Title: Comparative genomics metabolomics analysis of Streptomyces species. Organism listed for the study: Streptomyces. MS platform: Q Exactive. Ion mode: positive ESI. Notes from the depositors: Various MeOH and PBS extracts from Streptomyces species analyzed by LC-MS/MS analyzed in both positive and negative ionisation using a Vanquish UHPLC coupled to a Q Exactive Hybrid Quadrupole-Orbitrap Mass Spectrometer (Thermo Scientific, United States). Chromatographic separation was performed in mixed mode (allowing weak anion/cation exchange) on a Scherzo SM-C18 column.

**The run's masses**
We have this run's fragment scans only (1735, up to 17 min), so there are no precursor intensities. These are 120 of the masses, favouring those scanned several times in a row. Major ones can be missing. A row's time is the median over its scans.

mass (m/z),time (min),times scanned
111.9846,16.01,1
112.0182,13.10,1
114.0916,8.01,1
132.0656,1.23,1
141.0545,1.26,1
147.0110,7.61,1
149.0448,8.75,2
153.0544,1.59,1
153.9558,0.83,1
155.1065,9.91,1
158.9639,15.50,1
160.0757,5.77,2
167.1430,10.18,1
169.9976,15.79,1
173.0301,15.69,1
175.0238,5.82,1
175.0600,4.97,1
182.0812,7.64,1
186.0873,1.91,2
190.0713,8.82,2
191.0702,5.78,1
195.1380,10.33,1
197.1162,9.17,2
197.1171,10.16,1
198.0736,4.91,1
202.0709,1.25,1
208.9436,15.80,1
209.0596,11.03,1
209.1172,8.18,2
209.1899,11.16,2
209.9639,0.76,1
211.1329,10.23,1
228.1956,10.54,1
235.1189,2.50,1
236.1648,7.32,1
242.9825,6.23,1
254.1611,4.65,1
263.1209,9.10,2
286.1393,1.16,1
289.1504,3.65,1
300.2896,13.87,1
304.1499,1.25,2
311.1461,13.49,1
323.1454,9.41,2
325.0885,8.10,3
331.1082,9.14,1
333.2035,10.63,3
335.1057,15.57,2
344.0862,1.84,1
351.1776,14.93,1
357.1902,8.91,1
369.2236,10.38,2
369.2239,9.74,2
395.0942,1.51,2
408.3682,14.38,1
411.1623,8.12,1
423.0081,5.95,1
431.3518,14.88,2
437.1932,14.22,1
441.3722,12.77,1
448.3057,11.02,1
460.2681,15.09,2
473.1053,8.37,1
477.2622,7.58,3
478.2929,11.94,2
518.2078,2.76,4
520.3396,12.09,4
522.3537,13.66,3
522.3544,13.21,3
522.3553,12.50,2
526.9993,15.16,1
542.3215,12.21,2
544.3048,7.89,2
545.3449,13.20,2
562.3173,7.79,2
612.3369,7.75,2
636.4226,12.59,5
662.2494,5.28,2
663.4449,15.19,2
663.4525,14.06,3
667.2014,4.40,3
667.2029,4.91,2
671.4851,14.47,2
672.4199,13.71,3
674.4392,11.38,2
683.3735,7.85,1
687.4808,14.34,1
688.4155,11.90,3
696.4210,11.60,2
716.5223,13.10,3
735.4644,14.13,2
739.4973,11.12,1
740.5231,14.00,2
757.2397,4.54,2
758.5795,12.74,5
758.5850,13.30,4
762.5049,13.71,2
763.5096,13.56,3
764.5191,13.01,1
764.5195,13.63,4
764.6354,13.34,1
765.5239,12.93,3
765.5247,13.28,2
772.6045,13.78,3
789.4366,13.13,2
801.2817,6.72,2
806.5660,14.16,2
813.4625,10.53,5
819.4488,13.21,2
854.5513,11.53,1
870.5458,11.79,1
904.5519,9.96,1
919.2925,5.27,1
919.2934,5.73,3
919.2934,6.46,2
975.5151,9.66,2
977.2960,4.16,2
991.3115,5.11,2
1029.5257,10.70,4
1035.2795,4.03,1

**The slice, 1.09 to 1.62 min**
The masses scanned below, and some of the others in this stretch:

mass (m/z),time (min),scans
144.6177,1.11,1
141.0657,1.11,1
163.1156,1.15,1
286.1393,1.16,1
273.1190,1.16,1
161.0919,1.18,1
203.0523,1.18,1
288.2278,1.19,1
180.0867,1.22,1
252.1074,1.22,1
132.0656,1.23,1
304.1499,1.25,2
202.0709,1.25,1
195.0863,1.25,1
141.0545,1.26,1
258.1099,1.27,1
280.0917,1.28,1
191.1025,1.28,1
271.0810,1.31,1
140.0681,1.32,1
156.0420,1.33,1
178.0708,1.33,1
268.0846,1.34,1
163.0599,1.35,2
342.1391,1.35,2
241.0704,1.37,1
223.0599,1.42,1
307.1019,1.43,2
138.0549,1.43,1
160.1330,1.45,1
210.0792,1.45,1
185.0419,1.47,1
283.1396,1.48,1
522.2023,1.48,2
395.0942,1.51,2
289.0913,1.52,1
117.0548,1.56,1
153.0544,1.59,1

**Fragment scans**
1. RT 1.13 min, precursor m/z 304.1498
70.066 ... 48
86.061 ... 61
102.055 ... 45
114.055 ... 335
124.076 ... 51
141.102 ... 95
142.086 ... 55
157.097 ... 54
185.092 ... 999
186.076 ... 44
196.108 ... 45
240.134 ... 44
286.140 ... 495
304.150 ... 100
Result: [M+H]+ of C12H21N3O6, probably Nicotianamine, NC(CCNC(CCN1CCC1C(=O)O)C(=O)O)C(=O)O. (p = 0.76). Likely class: Carboxylic acids and derivatives.
Fragment ions: 70.066 C4H8N+; 86.061 C4H8NO+; 102.055 C4H8NO2+; 114.055 C5H8NO2+ (*CN1CCC1C(=O)O); 124.076 C7H10NO+; 141.102 C7H13N2O+; 142.086 C7H12NO2+; 157.097 C7H13N2O2+; 185.092 C8H13N2O3+; 186.076 C8H12NO4+ (*C(CCN1CCC1C(=O)O)C(=O)O); 196.108 C9H14N3O2+; 240.134 C11H18N3O3+ (CH2O2 + H2O lost); 304.150 C12H22N3O6+ (precursor)
Possible structures for C12H21N3O6 [M+H]+ (probability): 76% Nicotianamine, NC(CCNC(CCN1CCC1C(=O)O)C(=O)O)C(=O)O; 24% other

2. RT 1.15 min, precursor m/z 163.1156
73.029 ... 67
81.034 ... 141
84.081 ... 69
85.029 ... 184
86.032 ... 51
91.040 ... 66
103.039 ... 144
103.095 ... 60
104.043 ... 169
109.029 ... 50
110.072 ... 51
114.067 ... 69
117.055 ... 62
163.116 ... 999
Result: Composition C7H16NO3+; not identified further. The selected precursor is its M+1 isotope peak. (p = 0.93)

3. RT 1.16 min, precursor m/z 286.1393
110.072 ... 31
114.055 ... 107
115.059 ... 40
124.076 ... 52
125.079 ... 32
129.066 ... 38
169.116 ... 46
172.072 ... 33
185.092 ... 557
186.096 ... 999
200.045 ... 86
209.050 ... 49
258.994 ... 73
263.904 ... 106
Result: Composition C12H20N3O5+; not identified further. This ion alone may not settle the call. Some main peaks are unassigned, so the spectrum may be mixed.

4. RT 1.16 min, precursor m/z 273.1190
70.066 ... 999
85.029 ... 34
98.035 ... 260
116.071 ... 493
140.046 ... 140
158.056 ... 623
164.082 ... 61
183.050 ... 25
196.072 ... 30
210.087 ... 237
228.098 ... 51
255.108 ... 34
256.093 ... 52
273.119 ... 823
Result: Ion C10H17N4O5+, likely [M+H]+ of C10H16N4O5; structure open. (p = 0.94).
Fragment ions: 70.066 C4H8N+; 98.035 C3H4N3O+; 116.071 C5H10NO2+; 140.046 C5H6N3O2+; 158.056 C5H8N3O3+; 164.082 C8H10N3O+; 210.087 C9H12N3O3+ (CH5NO2 lost); 228.098 C9H14N3O4+ (CH3NO lost); 256.093 C10H14N3O5+ (NH3 lost); 273.119 C10H17N4O5+ (precursor)
Possible structures for C10H16N4O5 [M+H]+ (probability): 21% NC(CCCN=C1NC(=O)C(CC(=O)O)N1)C(=O)O (in silico); 79% other

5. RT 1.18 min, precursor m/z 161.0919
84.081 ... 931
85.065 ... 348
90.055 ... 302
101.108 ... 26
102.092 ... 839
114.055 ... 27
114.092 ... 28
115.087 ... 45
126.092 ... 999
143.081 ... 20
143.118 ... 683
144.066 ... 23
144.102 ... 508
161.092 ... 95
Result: Ion C6H13N2O3+, likely [M+H]+ of C6H12N2O3; structure open. (p = 0.98).
Fragment ions: 84.081 C5H10N+ (CH3NO3 lost); 85.065 C5H9O+ (CH4N2O2 lost); 90.055 C3H8NO2+ (C3H5NO lost); 102.092 C5H12NO+ (CHNO2 lost); 115.087 C5H11N2O+ (CH2O2 lost); 161.092 C6H13N2O3+ (precursor)
Possible structures for C6H12N2O3 [M+H]+ (probability): 17% beta-Ala-Ala, CC(NC(=O)CCN)C(=O)O; 8% alanyl-L-alanine, CC(N)C(=O)NC(C)C(=O)O; 75% other

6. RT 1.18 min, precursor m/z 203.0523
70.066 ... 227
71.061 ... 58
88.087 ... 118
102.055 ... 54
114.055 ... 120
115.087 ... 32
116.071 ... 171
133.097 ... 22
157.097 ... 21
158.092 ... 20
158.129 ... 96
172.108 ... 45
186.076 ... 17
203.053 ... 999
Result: No annotation.

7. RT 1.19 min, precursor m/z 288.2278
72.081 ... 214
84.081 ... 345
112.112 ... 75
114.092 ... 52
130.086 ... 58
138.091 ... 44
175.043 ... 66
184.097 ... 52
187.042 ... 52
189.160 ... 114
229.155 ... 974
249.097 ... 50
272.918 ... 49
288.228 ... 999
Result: Composition C14H30N3O3+; not identified further. (p = 0.96).
Fragment ions: 72.081 C4H10N+; 84.081 C5H10N+; 112.112 C7H14N+; 114.092 C6H12NO+; 130.086 C6H12NO2+; 138.091 C8H12NO+; 189.160 C9H21N2O2+ (C5H9NO lost); 229.155 C11H21N2O3+ (C3H9N lost); 288.228 C14H30N3O3+ (precursor)

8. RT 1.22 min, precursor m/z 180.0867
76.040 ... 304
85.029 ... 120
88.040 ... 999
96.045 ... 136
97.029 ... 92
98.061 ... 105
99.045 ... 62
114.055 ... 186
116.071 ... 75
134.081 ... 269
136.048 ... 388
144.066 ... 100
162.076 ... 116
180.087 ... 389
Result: Ion C6H14NO5+, likely [M+H]+ of C6H13NO5; structure open. (p = 0.94).
Fragment ions: 76.040 C2H6NO2+; 85.029 C4H5O2+; 88.040 C3H6NO2+ (C3H8O3 lost); 96.045 C5H6NO+; 97.029 C5H5O2+; 98.061 C5H8NO+; 99.045 C5H7O2+; 114.055 C5H8NO2+; 116.071 C5H10NO2+ (CH2O2 + H2O lost); 134.081 C5H12NO3+ (CH2O2 lost); 144.066 C6H10NO3+ (2 H2O lost); 162.076 C6H12NO4+ (H2O lost); 180.087 C6H14NO5+ (precursor)
Possible structures for C6H13NO5 [M+H]+ (probability): 40% 2-(2,3,4-trihydroxybutylamino)acetic acid, O=C(O)CNCC(O)C(O)CO; 22% Tricine, O=C(O)CNC(CO)(CO)CO; 5% 2-amino-3-(2,3-dihydroxypropoxy)propanoic acid, NC(COCC(O)CO)C(=O)O; 33% other

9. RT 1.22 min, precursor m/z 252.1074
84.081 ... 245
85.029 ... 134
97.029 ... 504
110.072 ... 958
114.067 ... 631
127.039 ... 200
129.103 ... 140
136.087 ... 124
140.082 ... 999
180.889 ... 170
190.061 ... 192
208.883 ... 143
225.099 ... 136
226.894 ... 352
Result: Fragments with one fitting formula: 140.082 C6H10N3O+, 136.087 C7H10N3+, 129.103 C6H13N2O+, 114.067 C4H8N3O+, 110.072 C5H8N3+, 97.029 C5H5O2+, 85.029 C4H5O2+, 84.081 C5H10N+.

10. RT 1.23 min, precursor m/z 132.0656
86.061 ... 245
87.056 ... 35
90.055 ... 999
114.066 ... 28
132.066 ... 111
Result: [M+H]+ of C5H9NO3, probably N-acetylalanine, CC(=O)NC(C)C(=O)O. (p = 0.74).
Fragment ions: 86.061 C4H8NO+ (CH2O2 lost); 90.055 C3H8NO2+ (C2H2O lost); 132.066 C5H10NO3+ (precursor)
Possible structures for C5H9NO3 [M+H]+ (probability): 74% N-acetylalanine, CC(=O)NC(C)C(=O)O; 26% other

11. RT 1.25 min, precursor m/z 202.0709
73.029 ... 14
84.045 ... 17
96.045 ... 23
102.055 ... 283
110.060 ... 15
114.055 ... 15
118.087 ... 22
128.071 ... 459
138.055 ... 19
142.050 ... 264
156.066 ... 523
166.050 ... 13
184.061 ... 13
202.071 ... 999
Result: Composition C8H12NO5+; not identified further. (p = 0.98).
Fragment ions: 96.045 C5H6NO+; 102.055 C4H8NO2+; 118.087 C5H12NO2+ (C3O3 lost); 128.071 C6H10NO2+ (C2H2O3 lost); 142.050 C6H8NO3+ (C2H4O2 lost); 156.066 C7H10NO3+ (CH2O2 lost); 202.071 C8H12NO5+ (precursor)

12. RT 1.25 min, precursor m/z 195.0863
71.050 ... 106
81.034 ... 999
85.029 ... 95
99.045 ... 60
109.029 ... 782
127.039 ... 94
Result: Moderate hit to Quebrachitol, COC1C(O)C(O)C(O)C(O)C1O; C7H14O6 as [M+H]+. The formula is firmer than the structure.
Fragment ions: 71.050 C4H7O+; 81.034 C5H5O+; 85.029 C4H5O2+; 99.045 C5H7O2+; 109.029 C6H5O2+; 127.039 C6H7O3+

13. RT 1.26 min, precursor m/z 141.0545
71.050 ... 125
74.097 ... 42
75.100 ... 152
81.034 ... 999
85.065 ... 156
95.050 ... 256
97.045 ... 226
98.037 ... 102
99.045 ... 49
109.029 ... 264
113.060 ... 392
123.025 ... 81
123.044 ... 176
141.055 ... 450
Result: Composition C7H9O3+; not identified further. (p = 1.00).
Fragment ions: 71.050 C4H7O+ (C3H2O2 lost); 81.034 C5H5O+ (C2H4O2 lost); 85.065 C5H9O+ (C2O2 lost); 95.050 C6H7O+ (CH2O2 lost); 99.045 C5H7O2+ (C2H2O lost); 109.029 C6H5O2+ (CH4O lost); 113.060 C6H9O2+ (CO lost); 123.044 C7H7O2+ (H2O lost); 141.055 C7H9O3+ (precursor)

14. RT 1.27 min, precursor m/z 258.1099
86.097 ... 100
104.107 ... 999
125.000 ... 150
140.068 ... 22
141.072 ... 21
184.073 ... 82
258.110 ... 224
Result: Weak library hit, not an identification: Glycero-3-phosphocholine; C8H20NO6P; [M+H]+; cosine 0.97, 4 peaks. Formula candidates: C8H21NO6P+, score 0.55; C13H17NNaO3+, score 0.11; C10H21KNO4+, score 0.09. If C8H21NO6P+: peaks explained: 184.073 C5H15NO4P+, 125.000 C2H6O4P+, 104.107 C5H14NO+, 86.097 C5H12N+.

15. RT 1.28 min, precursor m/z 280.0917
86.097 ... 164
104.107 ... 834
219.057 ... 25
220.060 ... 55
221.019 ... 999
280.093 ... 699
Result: Best structure, with high confidence: Glycero-3-phosphocholine, C[N+](C)(C)CCOP(=O)([O-])OCC(O)CO (C8H20NO6P, [M+Na]+). (p = 0.98).
Fragment ions: 86.097 C5H12N+; 104.107 C5H14NO+ choline; 221.019 C5H11NaO6P+ (*CCOP(=O)([O-])OCC(O)CO); 280.093 C8H20NNaO6P+ (precursor)
Possible structures for C8H20NO6P [M+Na]+ (probability): 98% Glycero-3-phosphocholine, C[N+](C)(C)CCOP(=O)([O-])OCC(O)CO; 2% other

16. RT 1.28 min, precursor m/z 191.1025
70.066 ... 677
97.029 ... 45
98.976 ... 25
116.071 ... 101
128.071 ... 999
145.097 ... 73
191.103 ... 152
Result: Ion C7H15N2O4+, likely [M+H]+ of C7H14N2O4; structure open. (p = 0.96).
Fragment ions: 70.066 C4H8N+; 97.029 C5H5O2+; 116.071 C5H10NO2+ (C2H5NO2 lost); 128.071 C6H10NO2+ (CH5NO2 lost); 145.097 C6H13N2O2+ (CH2O2 lost); 191.103 C7H15N2O4+ (precursor)
Possible structures for C7H14N2O4 [M+H]+ (probability): 17% NC(CCCNC(=O)CO)C(=O)O (in silico); 6% 2-amino-5-(carboxymethylamino)pentanoic acid, NC(CCCNCC(=O)O)C(=O)O; 77% other

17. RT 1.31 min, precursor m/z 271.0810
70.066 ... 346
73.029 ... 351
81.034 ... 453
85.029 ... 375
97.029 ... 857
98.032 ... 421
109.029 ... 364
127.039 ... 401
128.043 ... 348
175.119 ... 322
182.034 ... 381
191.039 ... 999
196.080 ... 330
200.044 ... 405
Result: Precursor loses C6H10O5 to 109.029. Fragments with one fitting formula: 127.039 C6H7O3+, 109.029 C6H5O2+, 97.029 C5H5O2+, 85.029 C4H5O2+, 81.034 C5H5O+, 73.029 C3H5O2+, 70.066 C4H8N+.

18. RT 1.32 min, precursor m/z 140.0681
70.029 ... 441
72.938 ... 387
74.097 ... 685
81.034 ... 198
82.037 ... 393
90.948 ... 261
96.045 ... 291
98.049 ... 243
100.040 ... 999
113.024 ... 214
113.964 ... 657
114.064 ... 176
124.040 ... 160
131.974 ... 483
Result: Fragments with one fitting formula: 96.045 C5H6NO+, 70.029 C3H4NO+.

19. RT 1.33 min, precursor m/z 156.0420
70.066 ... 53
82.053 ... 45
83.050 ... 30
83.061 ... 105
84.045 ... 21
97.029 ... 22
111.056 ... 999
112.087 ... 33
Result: Not annotated.

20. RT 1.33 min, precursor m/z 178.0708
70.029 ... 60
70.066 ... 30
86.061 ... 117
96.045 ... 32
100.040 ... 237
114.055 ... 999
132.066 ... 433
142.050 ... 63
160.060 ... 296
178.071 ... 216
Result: Composition C6H12NO5+; not identified further. (p = 1.00).
Fragment ions: 70.029 C3H4NO+; 86.061 C4H8NO+ (C2H4O4 lost); 100.040 C4H6NO2+ (C2H6O3 lost); 114.055 C5H8NO2+ (CH2O2 + H2O lost); 132.066 C5H10NO3+ (CH2O2 lost); 142.050 C6H8NO3+ (2 H2O lost); 160.060 C6H10NO4+ (H2O lost); 178.071 C6H12NO5+ (precursor)

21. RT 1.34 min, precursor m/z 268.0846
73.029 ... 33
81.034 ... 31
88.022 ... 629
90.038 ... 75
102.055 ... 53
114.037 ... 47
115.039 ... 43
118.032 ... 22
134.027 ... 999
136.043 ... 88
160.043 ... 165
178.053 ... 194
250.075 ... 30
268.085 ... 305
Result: Ion C9H18NO6S+, likely [M+H]+ of C9H17NO6S; structure open. (p = 0.84).
Fragment ions: 88.022 C3H6NS+; 90.038 C3H8NS+; 102.055 C4H8NO2+; 114.037 C5H8NS+; 115.039 C5H7O3+; 134.027 C4H8NO2S+; 136.043 C4H10NO2S+; 160.043 C6H10NO2S+; 178.053 C6H12NO3S+ (C3H6O3 lost); 268.085 C9H18NO6S+ (precursor)
Possible structures for C9H17NO6S [M+H]+ (probability): 45% S-Ribosyl-homocysteine, NC(CCSCC1OC(O)C(O)C1O)C(=O)O; 5% NC(CCSCC(O)C(O)C(=O)CO)C(=O)O; 50% other

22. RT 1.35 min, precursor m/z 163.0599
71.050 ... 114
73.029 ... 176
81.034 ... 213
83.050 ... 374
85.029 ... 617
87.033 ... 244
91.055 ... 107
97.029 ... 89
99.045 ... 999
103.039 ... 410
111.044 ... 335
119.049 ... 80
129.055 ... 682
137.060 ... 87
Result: Composition C6H11O5+; not identified further. (p = 0.98).
Fragment ions: 71.050 C4H7O+ (C2H4O4 lost); 73.029 C3H5O2+ (C3H6O3 lost); 81.034 C5H5O+; 83.050 C5H7O+ (CH4O4 lost); 85.029 C4H5O2+ (C2H6O3 lost); 97.029 C5H5O2+; 99.045 C5H7O2+ (CH2O2 + H2O lost); 103.039 C4H7O3+ (C2H4O2 lost)

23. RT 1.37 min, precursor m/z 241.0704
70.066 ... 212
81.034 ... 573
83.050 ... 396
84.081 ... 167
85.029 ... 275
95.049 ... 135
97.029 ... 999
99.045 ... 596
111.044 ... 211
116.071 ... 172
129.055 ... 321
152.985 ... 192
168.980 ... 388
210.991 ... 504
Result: Fragments with one fitting formula: 129.055 C6H9O3+, 111.044 C6H7O2+, 99.045 C5H7O2+, 97.029 C5H5O2+, 95.049 C6H7O+, 85.029 C4H5O2+, 83.050 C5H7O+, 81.034 C5H5O+, 70.066 C4H8N+.

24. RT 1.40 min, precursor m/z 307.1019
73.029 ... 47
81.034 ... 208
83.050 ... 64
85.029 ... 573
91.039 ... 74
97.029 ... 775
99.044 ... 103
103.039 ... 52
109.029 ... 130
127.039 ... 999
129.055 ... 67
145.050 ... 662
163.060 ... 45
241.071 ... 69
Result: Composition C12H19O9+; not identified further. (p = 1.00).
Fragment ions: 73.029 C3H5O2+; 81.034 C5H5O+; 83.050 C5H7O+; 85.029 C4H5O2+; 91.039 C3H7O3+; 97.029 C5H5O2+; 99.044 C5H7O2+; 103.039 C4H7O3+; 109.029 C6H5O2+; 127.039 C6H7O3+; 129.055 C6H9O3+; 145.050 C6H9O4+; 163.060 C6H11O5+; 241.071 C11H13O6+

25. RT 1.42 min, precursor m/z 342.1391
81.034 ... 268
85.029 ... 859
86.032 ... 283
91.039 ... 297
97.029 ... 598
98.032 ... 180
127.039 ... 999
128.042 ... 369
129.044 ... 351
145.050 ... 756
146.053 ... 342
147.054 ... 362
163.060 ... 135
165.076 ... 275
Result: Ion C12H24NO10+, likely [M+NH4]+ of C12H20O10; structure open. (p = 0.78).
Fragment ions: 81.034 C5H5O+; 85.029 C4H5O2+; 91.039 C3H7O3+; 97.029 C5H5O2+; 127.039 C6H7O3+; 145.050 C6H9O4+; 163.060 C6H11O5+; 165.076 C6H13O5+

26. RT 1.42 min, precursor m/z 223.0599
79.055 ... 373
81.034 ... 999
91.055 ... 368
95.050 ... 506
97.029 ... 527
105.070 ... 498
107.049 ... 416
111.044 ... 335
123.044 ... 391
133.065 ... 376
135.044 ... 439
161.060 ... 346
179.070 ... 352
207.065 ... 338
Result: Formula only (level 4): ion C11H11O5+; adduct uncertain.
Fragment ions: 79.055 C6H7+; 81.034 C5H5O+; 91.055 C7H7+; 95.050 C6H7O+; 97.029 C5H5O2+; 105.070 C8H9+; 107.049 C7H7O+; 111.044 C6H7O2+; 123.044 C7H7O2+; 133.065 C9H9O+ (C2H2O4 lost); 135.044 C8H7O2+ (C3H4O3 lost); 161.060 C10H9O2+ (CH2O3 lost); 179.070 C10H11O3+ (CO2 lost)

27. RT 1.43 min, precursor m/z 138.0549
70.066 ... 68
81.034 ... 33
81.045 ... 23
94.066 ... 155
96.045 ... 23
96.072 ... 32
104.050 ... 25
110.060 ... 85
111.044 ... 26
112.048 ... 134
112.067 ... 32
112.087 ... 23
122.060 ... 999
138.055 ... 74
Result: Composition C7H8NO2+; not identified further.

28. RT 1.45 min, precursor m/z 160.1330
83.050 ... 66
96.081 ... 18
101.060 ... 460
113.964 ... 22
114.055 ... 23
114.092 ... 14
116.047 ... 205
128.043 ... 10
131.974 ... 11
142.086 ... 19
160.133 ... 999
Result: Composition C8H18NO2+; not identified further. (p = 1.00).
Fragment ions: 83.050 C5H7O+; 101.060 C5H9O2+ (C3H9N lost); 160.133 C8H18NO2+ (precursor)

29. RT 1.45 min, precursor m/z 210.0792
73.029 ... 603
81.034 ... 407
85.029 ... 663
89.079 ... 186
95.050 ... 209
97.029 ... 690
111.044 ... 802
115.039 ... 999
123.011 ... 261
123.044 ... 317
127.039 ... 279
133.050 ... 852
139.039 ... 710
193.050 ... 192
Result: Ion formula probably C7H16NO4S+. This scan alone may not settle the call. (p = 0.89).
Fragment ions: 73.029 C3H5O2+; 81.034 C5H5O+; 85.029 C4H5O2+; 95.050 C6H7O+; 97.029 C5H5O2+; 111.044 C6H7O2+; 115.039 C5H7O3+; 123.011 C3H7O3S+ (C4H9NO lost); 123.044 C7H7O2+; 127.039 C6H7O3+; 133.050 C5H9O4+ (C2H7NS lost)

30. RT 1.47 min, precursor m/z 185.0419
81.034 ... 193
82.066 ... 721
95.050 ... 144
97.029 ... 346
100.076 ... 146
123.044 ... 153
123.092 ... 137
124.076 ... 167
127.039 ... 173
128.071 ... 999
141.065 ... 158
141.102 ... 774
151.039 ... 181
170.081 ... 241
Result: Composition C6H10NaO5+; not identified further. This ion alone may not settle the call. Some main peaks are unassigned, so the spectrum may be mixed.

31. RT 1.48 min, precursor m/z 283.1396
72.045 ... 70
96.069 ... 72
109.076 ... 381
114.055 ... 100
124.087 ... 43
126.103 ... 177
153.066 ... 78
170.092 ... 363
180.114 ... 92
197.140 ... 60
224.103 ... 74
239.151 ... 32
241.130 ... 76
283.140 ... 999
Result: Level 3: related to the [M+H]+ ion of Anserine, Cn1cncc1CC(NC(=O)CCN)C(=O)O, with +C2H2O (+42.0106 Da). (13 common, 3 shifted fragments) So [M+H]+ of C12H18N4O4. The link is tentative.
Fragment ions: 72.045 C3H6NO+; 109.076 C6H9N2+; 114.055 C5H8NO2+; 124.087 C6H10N3+; 126.103 C6H12N3+; 153.066 C7H9N2O2+; 170.092 C7H12N3O2+; 180.114 C9H14N3O+; 197.140 C9H17N4O+ (C3H2O3 lost); 224.103 C10H14N3O3+ (C2H5NO lost); 239.151 C11H19N4O2+ (CO2 lost); 241.130 C10H17N4O3+ (C2H2O lost); 283.140 C12H19N4O4+ (precursor)

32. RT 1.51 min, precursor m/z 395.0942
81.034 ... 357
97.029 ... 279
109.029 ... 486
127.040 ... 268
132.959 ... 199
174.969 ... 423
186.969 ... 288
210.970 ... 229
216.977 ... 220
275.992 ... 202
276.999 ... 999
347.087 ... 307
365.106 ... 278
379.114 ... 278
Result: Fragments with one fitting formula: 127.040 C6H7O3+, 109.029 C6H5O2+, 97.029 C5H5O2+.

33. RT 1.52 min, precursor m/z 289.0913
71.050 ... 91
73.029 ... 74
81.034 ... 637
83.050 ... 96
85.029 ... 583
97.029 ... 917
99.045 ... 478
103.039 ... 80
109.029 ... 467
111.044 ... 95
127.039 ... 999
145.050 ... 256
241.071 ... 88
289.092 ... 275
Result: Composition C12H17O8+; not identified further. (p = 1.00).
Fragment ions: 71.050 C4H7O+; 73.029 C3H5O2+; 81.034 C5H5O+; 83.050 C5H7O+; 85.029 C4H5O2+; 97.029 C5H5O2+; 99.045 C5H7O2+; 103.039 C4H7O3+; 109.029 C6H5O2+; 111.044 C6H7O2+; 127.039 C6H7O3+; 145.050 C6H9O4+; 241.071 C11H13O6+ (CH4O2 lost); 289.092 C12H17O8+ (precursor)

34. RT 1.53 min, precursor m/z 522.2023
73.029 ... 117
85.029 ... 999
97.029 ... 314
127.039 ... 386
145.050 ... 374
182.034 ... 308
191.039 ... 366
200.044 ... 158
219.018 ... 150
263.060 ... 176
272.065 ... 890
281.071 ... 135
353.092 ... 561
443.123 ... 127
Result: Composition C18H36NO16+; not identified further.

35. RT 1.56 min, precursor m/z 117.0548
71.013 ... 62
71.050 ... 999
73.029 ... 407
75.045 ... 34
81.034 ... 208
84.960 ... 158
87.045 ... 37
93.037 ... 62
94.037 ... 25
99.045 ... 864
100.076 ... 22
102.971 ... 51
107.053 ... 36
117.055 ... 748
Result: Ion C5H9O3+, likely [M+H]+ of C5H8O3; structure open. (p = 0.84).
Fragment ions: 71.013 C3H3O2+ (C2H6O lost); 71.050 C4H7O+ (CH2O2 lost); 73.029 C3H5O2+ (C2H4O lost); 81.034 C5H5O+ (2 H2O lost); 99.045 C5H7O2+ (H2O lost); 117.055 C5H9O3+ (precursor)

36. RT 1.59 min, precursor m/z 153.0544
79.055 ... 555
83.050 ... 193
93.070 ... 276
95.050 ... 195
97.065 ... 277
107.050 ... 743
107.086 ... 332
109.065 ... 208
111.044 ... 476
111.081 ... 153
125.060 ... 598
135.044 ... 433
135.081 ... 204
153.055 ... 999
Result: Composition C8H9O3+; not identified further. (p = 1.00).
Fragment ions: 79.055 C6H7+ (C2H2O3 lost); 83.050 C5H7O+ (C3H2O2 lost); 95.050 C6H7O+ (C2H2O2 lost); 97.065 C6H9O+ (C2O2 lost); 107.050 C7H7O+ (CH2O2 lost); 109.065 C7H9O+ (CO2 lost); 111.044 C6H7O2+ (C2H2O lost); 125.060 C7H9O2+ (CO lost); 135.044 C8H7O2+ (H2O lost); 153.055 C8H9O3+ (precursor)

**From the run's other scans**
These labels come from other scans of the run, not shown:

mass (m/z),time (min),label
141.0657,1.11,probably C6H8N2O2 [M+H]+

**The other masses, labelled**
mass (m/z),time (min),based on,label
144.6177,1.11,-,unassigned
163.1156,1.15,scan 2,perhaps an isotope peak of C7H16NO3+
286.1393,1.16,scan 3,probably C12H20N3O5+ (the spectrum may be mixed)
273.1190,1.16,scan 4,probably C10H16N4O5 [M+H]+
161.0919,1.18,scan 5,probably C6H12N2O3 [M+H]+
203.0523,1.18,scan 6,unassigned
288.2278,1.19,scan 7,C14H30N3O3+
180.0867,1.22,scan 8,probably C6H13NO5 [M+H]+
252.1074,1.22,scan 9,unassigned
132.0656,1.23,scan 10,"likely N-acetylalanine, C5H9NO3 [M+H]+"
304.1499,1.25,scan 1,"likely Nicotianamine, C12H21N3O6 [M+H]+"
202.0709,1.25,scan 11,C8H12NO5+
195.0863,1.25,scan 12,"tentatively Quebrachitol or an isomer, C7H14O6 [M+H]+"
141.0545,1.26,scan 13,C7H9O3+
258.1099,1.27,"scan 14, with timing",probably [M+H]+ of the molecule that gives 280.0917 (Glycero-3-phosphocholine)
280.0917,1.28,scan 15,"Glycero-3-phosphocholine, C8H20NO6P [M+Na]+"
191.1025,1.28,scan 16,probably C7H14N2O4 [M+H]+
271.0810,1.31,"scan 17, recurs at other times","unassigned (perhaps background, or a peak's tail)"
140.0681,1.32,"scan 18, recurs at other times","unassigned (perhaps background, or a peak's tail)"
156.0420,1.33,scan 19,unassigned
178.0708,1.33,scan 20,C6H12NO5+
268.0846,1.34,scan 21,probably C9H17NO6S [M+H]+
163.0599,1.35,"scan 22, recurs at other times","C6H11O5+ (perhaps background, or a peak's tail)"
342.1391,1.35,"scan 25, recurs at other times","probably C12H20O10 [M+NH4]+ (perhaps background, or a peak's tail)"
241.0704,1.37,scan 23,unassigned
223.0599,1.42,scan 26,C11H11O5+
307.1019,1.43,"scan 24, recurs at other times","C12H19O9+ (perhaps background, or a peak's tail)"
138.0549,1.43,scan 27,probably C7H8NO2+
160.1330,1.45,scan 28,C8H18NO2+
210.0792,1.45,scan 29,tentatively C7H16NO4S+
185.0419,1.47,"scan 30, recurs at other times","probably C6H10NaO5+ (the spectrum may be mixed) (perhaps background, or a peak's tail)"
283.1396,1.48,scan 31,probably C12H18N4O4 [M+H]+
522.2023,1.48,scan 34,probably C18H36NO16+
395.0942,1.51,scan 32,unassigned
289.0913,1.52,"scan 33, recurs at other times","C12H17O8+ (perhaps background, or a peak's tail)"
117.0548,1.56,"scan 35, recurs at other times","probably C5H8O3 [M+H]+ (perhaps background, or a peak's tail)"
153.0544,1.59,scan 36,C8H9O3+

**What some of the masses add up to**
- At 1.28 min, 2 masses probably come from one molecule, Glycero-3-phosphocholine (C8H20NO6P): 280.0917 [M+Na]+ and 258.1099 [M+H]+.